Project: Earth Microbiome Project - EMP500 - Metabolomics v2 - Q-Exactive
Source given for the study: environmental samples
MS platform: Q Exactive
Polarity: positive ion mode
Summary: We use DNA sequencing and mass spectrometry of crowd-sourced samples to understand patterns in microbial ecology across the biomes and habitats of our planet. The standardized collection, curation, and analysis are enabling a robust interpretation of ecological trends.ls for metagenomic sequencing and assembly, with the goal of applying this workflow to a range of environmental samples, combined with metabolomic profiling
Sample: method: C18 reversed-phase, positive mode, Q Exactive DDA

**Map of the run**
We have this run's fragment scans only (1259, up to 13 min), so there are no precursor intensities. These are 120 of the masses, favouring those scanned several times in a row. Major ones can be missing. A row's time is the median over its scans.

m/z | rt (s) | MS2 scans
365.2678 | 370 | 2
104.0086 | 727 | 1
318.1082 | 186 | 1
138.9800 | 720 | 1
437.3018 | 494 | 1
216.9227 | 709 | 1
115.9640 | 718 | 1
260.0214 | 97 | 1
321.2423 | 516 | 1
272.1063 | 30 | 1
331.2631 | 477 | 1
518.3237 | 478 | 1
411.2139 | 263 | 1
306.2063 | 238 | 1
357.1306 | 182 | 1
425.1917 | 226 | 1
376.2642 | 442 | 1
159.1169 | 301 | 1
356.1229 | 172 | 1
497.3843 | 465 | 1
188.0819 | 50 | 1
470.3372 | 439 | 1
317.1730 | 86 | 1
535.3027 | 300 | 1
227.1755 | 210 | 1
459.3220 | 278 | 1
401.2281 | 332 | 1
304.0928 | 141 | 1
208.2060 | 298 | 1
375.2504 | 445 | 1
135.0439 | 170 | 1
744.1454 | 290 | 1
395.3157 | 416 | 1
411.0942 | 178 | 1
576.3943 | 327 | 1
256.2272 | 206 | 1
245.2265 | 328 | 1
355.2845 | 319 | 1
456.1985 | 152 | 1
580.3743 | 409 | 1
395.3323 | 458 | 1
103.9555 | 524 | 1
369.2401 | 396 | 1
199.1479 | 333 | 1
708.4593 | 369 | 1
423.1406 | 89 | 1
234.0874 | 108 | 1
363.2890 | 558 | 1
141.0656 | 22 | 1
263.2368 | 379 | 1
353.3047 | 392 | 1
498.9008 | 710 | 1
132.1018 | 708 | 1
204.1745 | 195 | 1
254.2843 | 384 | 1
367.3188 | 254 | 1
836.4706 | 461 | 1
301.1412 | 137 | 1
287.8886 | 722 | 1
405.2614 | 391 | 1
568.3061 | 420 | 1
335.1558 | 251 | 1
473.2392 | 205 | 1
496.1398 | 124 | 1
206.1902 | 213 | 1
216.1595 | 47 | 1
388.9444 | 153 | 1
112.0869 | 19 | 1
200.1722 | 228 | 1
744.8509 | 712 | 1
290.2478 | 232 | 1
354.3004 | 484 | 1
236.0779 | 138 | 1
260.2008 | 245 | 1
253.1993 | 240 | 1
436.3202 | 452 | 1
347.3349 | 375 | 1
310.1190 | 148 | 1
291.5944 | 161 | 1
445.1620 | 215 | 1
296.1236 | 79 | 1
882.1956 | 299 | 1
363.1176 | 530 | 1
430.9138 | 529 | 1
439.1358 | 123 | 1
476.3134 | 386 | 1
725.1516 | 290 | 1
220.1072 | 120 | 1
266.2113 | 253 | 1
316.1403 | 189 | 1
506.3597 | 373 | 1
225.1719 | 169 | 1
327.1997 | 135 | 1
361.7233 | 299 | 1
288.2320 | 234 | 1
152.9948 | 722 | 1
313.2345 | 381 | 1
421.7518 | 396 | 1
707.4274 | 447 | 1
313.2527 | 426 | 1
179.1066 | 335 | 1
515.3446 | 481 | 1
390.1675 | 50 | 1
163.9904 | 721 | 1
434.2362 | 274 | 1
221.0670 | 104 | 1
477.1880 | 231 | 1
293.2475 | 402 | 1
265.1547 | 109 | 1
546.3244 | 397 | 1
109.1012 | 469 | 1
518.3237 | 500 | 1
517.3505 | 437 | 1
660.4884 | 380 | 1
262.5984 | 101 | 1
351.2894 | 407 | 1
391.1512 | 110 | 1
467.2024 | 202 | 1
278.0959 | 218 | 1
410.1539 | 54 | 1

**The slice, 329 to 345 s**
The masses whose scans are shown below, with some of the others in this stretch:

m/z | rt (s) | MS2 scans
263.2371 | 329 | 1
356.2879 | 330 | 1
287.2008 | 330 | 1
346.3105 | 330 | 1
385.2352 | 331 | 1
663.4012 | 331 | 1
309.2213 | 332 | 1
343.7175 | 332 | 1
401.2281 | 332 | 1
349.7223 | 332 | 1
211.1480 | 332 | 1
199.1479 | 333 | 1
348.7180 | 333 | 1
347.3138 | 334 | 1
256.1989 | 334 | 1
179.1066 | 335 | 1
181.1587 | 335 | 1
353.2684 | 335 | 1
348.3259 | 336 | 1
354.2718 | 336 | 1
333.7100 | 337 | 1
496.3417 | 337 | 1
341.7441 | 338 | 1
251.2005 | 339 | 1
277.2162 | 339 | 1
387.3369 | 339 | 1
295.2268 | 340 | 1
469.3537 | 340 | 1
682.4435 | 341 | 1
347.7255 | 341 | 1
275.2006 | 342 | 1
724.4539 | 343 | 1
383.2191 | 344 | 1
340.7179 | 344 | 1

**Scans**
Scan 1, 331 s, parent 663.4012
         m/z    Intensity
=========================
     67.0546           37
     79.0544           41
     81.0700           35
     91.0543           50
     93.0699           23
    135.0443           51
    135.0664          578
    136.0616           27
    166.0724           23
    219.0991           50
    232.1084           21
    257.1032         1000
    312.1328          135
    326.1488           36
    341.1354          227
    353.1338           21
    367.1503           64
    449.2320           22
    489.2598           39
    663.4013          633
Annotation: Low-mass fragments fit 135.0664 C6H7N4+, 91.0543 C7H7+.

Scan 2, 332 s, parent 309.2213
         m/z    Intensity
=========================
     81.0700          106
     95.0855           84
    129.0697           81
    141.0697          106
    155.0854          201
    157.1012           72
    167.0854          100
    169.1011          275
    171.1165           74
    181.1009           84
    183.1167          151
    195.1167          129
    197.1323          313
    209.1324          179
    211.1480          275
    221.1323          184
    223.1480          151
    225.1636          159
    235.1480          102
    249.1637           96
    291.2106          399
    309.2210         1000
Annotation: The ion is C22H29O+.

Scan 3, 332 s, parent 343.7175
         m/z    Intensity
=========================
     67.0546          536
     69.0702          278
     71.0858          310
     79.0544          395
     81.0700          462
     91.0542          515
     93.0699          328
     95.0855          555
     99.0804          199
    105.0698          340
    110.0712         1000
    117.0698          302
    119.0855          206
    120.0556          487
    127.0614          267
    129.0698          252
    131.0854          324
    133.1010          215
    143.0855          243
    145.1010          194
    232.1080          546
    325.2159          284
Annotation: Low-mass fragments fit 120.0556 C6H6N3+, 110.0712 C5H8N3+, 95.0855 C7H11+, 91.0542 C7H7+, 67.0546 C5H7+. Commonly read as 110.0712 (histidine immonium), 91.0542 (benzyl or tropylium), though other structures fit.

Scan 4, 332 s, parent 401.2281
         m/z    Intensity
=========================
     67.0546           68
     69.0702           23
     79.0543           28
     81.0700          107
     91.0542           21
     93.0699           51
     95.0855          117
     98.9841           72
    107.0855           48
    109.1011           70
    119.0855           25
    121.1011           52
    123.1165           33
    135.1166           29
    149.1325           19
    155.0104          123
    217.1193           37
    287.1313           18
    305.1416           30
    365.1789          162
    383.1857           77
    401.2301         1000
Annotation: Low-mass fragments fit 121.1011 C9H13+, 109.1011 C8H13+, 95.0855 C7H11+, 81.0700 C6H9+, 67.0546 C5H7+.

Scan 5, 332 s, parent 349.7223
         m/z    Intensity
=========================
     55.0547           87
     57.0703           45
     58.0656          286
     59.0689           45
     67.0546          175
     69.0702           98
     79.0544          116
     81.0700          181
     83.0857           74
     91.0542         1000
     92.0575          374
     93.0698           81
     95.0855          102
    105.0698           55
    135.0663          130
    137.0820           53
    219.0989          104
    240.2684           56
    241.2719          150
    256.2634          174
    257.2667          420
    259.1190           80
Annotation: Low-mass fragments fit 135.0663 C6H7N4+, 91.0542 C7H7+, 81.0700 C6H9+, 67.0546 C5H7+, 58.0656 C3H8N+. Commonly read as 91.0542 (benzyl or tropylium), though other structures fit.

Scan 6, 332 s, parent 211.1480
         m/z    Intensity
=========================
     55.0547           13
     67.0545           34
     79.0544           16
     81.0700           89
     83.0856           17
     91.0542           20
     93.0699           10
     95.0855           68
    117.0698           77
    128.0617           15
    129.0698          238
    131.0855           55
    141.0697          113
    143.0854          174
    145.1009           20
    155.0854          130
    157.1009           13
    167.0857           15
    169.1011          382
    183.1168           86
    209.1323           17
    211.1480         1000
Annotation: Fragments: 169.1011 C13H13+, 129.0698 C10H9+. The ion is C16H19+.

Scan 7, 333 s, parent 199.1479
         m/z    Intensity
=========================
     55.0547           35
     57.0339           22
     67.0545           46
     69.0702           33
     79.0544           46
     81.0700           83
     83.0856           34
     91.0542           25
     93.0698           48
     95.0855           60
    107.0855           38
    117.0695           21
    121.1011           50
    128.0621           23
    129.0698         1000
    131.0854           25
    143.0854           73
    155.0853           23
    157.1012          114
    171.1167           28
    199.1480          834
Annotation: Fragments: 157.1012 C12H13+, 129.0698 C10H9+. The ion is C15H19+.

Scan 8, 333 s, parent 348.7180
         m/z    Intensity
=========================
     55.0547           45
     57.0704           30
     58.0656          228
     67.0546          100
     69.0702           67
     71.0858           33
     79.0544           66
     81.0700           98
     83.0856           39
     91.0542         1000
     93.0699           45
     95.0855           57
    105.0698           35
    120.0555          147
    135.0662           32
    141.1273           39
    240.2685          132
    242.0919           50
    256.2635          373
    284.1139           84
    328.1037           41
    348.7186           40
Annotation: Low-mass fragments fit 120.0555 C6H6N3+, 91.0542 C7H7+, 81.0700 C6H9+, 69.0702 C5H9+, 67.0546 C5H7+. Commonly read as 91.0542 (benzyl or tropylium), though other structures fit.

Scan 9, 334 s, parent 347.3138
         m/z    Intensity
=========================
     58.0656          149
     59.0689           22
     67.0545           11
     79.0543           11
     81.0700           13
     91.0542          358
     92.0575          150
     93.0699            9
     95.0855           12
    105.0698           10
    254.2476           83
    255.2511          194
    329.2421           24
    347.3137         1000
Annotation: Best ion formula, uncertain: C23H40NO+. The selected precursor is its M+1 isotope peak.

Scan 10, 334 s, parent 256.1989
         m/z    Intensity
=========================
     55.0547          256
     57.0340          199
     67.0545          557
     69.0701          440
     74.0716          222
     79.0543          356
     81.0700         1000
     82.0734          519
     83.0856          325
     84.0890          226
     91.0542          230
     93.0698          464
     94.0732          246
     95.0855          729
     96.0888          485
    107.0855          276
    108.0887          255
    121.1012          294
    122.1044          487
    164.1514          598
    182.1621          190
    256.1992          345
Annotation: Low-mass fragments fit 74.0716 C2H8N3+, 55.0547 C4H7+.

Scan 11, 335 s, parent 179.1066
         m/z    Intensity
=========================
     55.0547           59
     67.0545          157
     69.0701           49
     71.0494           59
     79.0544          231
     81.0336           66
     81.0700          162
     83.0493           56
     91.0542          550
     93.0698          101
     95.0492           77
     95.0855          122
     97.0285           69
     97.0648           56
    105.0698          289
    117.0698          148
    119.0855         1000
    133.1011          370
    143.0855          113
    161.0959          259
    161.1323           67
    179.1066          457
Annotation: Assigned ions: 133.1011 C10H13+, 119.0855 C9H11+, 105.0698 C8H9+, 91.0542 C7H7+. Ion C11H15O2+, likely [M+H]+ of C11H14O2; structure open.

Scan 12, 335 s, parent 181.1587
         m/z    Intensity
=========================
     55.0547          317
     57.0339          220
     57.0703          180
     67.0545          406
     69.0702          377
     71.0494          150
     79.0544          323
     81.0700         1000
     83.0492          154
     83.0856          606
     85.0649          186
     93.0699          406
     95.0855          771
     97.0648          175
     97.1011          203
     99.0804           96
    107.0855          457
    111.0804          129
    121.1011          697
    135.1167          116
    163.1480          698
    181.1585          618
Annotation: Peaks explained: 163.1480 C12H19+, 121.1011 C9H13+, 95.0855 C7H11+, 81.0700 C6H9+. The ion is C12H21O+.

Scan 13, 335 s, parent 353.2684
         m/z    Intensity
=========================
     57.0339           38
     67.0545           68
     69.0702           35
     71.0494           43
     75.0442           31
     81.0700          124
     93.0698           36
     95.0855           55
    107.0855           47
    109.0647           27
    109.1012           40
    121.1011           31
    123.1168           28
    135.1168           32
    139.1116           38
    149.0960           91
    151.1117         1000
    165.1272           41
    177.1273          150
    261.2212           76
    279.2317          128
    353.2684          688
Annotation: Assigned product ions: 177.1273 C12H17O+, 151.1117 C10H15O+. The ion is C21H37O4+.

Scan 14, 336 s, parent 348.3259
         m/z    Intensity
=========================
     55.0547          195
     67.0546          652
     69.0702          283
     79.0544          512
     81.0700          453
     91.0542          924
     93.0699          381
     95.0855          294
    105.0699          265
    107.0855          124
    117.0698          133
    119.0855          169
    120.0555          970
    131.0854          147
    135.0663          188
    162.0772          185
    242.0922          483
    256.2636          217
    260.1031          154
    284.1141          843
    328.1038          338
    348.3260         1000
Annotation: Fragment formulas: 95.0855 C7H11+, 93.0699 C7H9+, 91.0542 C7H7+, 81.0700 C6H9+, 79.0544 C6H7+, 67.0546 C5H7+. Best ion formula, uncertain: C23H42NO+.

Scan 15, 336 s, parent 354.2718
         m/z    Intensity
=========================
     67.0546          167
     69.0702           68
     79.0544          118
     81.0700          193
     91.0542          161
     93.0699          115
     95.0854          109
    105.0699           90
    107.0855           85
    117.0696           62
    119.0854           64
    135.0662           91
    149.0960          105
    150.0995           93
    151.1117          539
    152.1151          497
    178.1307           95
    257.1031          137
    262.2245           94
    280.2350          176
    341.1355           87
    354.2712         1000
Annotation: The ion is C21H37O4+. The selected precursor is its M+1 isotope peak.

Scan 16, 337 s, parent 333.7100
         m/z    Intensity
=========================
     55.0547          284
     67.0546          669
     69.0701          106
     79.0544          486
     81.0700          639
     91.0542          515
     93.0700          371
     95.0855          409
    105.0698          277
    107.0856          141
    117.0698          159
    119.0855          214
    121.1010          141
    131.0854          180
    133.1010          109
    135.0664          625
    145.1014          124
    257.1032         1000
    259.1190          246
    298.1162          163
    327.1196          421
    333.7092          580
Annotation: Low-mass fragments fit 95.0855 C7H11+, 91.0542 C7H7+, 81.0700 C6H9+, 79.0544 C6H7+, 67.0546 C5H7+. Commonly read as 91.0542 (benzyl or tropylium), though other structures fit.

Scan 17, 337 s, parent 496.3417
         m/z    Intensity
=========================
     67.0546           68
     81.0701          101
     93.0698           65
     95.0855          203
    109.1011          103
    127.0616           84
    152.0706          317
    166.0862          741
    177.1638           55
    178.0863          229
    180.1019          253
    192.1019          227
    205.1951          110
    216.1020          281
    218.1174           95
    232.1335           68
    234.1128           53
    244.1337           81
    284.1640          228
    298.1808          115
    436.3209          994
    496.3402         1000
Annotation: Fragments: 436.3209 C29H42NO2+, 216.1020 C13H14NO2+, 180.1019 C10H14NO2+, 178.0863 C10H12NO2+, 166.0862 C9H12NO2+, 152.0706 C8H10NO2+. The ion is C31H46NO4+.

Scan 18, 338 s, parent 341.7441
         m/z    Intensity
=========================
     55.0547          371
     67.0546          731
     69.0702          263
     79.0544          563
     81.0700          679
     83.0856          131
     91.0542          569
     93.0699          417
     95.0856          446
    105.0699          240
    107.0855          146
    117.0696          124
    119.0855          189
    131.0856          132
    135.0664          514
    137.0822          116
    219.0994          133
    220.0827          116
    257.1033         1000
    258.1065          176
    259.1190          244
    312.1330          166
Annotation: Low-mass fragments fit 135.0664 C6H7N4+, 91.0542 C7H7+, 81.0700 C6H9+, 79.0544 C6H7+, 67.0546 C5H7+. Commonly read as 91.0542 (benzyl or tropylium), though other structures fit.

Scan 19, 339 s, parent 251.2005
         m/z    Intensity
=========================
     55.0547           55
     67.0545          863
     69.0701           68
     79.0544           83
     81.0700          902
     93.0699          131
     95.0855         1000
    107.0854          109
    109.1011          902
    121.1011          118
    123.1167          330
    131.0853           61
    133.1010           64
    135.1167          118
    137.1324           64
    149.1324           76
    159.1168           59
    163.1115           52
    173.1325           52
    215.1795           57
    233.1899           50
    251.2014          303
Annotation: Fragments: 123.1167 C9H15+, 109.1011 C8H13+, 95.0855 C7H11+, 93.0699 C7H9+, 81.0700 C6H9+, 67.0545 C5H7+. The ion is C16H27O2+. Class: Fatty Acyls.

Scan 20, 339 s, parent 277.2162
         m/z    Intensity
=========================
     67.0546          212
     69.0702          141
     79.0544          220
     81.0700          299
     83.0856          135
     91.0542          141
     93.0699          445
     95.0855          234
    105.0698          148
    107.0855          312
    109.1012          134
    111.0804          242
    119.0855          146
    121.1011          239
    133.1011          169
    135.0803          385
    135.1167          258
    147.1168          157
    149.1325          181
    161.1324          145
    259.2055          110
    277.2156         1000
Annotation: Assigned ions: 135.0803 C9H11O+, 93.0699 C7H9+. The ion is C18H29O2+.

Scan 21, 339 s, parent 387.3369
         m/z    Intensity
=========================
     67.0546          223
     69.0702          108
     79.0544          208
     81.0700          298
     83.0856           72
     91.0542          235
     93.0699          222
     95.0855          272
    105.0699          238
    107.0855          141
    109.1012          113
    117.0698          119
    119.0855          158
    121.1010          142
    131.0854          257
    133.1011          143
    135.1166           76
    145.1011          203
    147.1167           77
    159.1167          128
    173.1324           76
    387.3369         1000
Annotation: Best ion formula, uncertain: C25H43N2O+. Another ion of the same compound would help confirm this.

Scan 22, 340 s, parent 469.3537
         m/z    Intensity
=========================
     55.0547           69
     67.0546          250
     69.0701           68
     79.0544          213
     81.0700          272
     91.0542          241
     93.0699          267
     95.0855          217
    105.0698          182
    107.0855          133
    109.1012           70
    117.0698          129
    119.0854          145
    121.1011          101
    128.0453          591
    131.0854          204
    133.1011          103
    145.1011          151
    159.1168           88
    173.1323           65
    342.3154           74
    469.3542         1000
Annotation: Low-mass fragments fit 95.0855 C7H11+, 93.0699 C7H9+, 91.0542 C7H7+, 81.0700 C6H9+, 67.0546 C5H7+. Commonly read as 91.0542 (benzyl or tropylium), though other structures fit. Candidate ion formulas, none certain: C28H45N4O2+, score 0.46.

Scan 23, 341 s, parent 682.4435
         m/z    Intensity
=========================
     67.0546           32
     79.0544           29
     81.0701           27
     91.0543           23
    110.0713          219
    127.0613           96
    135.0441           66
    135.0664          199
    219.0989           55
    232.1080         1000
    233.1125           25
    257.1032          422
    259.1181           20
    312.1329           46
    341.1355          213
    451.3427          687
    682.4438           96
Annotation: Low-mass fragments fit 135.0664 C6H7N4+, 110.0713 C5H8N3+. Commonly read as 110.0713 (histidine immonium), though other structures fit.

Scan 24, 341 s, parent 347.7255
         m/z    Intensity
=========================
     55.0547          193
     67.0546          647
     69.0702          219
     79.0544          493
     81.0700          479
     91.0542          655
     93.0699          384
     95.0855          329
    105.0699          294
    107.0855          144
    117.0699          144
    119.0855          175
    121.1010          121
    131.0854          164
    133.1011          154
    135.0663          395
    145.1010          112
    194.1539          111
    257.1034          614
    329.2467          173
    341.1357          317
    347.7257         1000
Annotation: Low-mass fragments fit 135.0663 C6H7N4+, 91.0542 C7H7+, 81.0700 C6H9+, 79.0544 C6H7+, 67.0546 C5H7+. Commonly read as 91.0542 (benzyl or tropylium), though other structures fit.

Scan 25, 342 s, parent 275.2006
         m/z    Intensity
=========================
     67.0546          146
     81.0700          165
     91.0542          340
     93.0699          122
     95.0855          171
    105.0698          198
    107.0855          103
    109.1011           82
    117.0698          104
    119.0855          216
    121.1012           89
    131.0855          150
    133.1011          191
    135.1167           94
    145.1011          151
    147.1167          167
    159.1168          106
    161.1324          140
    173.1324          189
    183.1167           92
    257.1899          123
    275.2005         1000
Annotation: Assigned ions: 133.1011 C10H13+, 119.0855 C9H11+, 105.0698 C8H9+, 91.0542 C7H7+. The ion is C18H27O2+. Class: Fatty Acyls.

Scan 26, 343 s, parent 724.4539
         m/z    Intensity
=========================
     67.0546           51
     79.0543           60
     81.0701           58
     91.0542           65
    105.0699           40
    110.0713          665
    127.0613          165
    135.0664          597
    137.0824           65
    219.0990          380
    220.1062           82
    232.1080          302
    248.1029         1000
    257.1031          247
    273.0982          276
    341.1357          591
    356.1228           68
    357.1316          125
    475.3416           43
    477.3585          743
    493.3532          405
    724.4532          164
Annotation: Low-mass fragments fit 137.0824 C6H9N4+, 135.0664 C6H7N4+, 110.0713 C5H8N3+, 91.0542 C7H7+, 79.0543 C6H7+. Commonly read as 110.0713 (histidine immonium), though other structures fit.

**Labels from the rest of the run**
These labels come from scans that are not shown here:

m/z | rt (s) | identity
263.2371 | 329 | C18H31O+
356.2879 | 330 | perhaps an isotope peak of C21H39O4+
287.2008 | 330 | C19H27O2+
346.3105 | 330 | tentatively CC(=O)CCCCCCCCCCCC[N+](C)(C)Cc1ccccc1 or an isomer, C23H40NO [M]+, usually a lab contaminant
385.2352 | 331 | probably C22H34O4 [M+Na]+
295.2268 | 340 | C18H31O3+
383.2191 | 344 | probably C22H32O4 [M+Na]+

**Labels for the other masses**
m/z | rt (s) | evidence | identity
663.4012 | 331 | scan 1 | unlabelled
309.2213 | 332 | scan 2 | C22H29O+
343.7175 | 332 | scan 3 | unlabelled
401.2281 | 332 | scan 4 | unlabelled
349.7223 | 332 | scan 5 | unlabelled
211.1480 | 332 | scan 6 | C16H19+
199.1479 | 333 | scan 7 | C15H19+
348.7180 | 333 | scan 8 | unlabelled
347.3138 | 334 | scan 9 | perhaps an isotope peak of C23H40NO+
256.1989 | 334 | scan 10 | unlabelled
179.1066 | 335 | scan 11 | probably C11H14O2 [M+H]+
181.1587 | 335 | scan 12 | C12H21O+
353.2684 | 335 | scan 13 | C21H37O4+
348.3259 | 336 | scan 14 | tentatively C23H42NO+
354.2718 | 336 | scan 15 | perhaps an isotope peak of C21H37O4+
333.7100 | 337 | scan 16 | unlabelled
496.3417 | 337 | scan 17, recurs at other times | C31H46NO4+ (perhaps background, or a peak's tail)
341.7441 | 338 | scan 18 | unlabelled
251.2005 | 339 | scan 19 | C16H27O2+
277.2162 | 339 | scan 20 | C18H29O2+
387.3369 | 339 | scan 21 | tentatively C25H43N2O+
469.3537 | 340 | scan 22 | unlabelled
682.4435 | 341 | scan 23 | unlabelled
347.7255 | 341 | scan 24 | unlabelled
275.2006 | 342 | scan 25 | C18H27O2+
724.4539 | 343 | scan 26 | unlabelled
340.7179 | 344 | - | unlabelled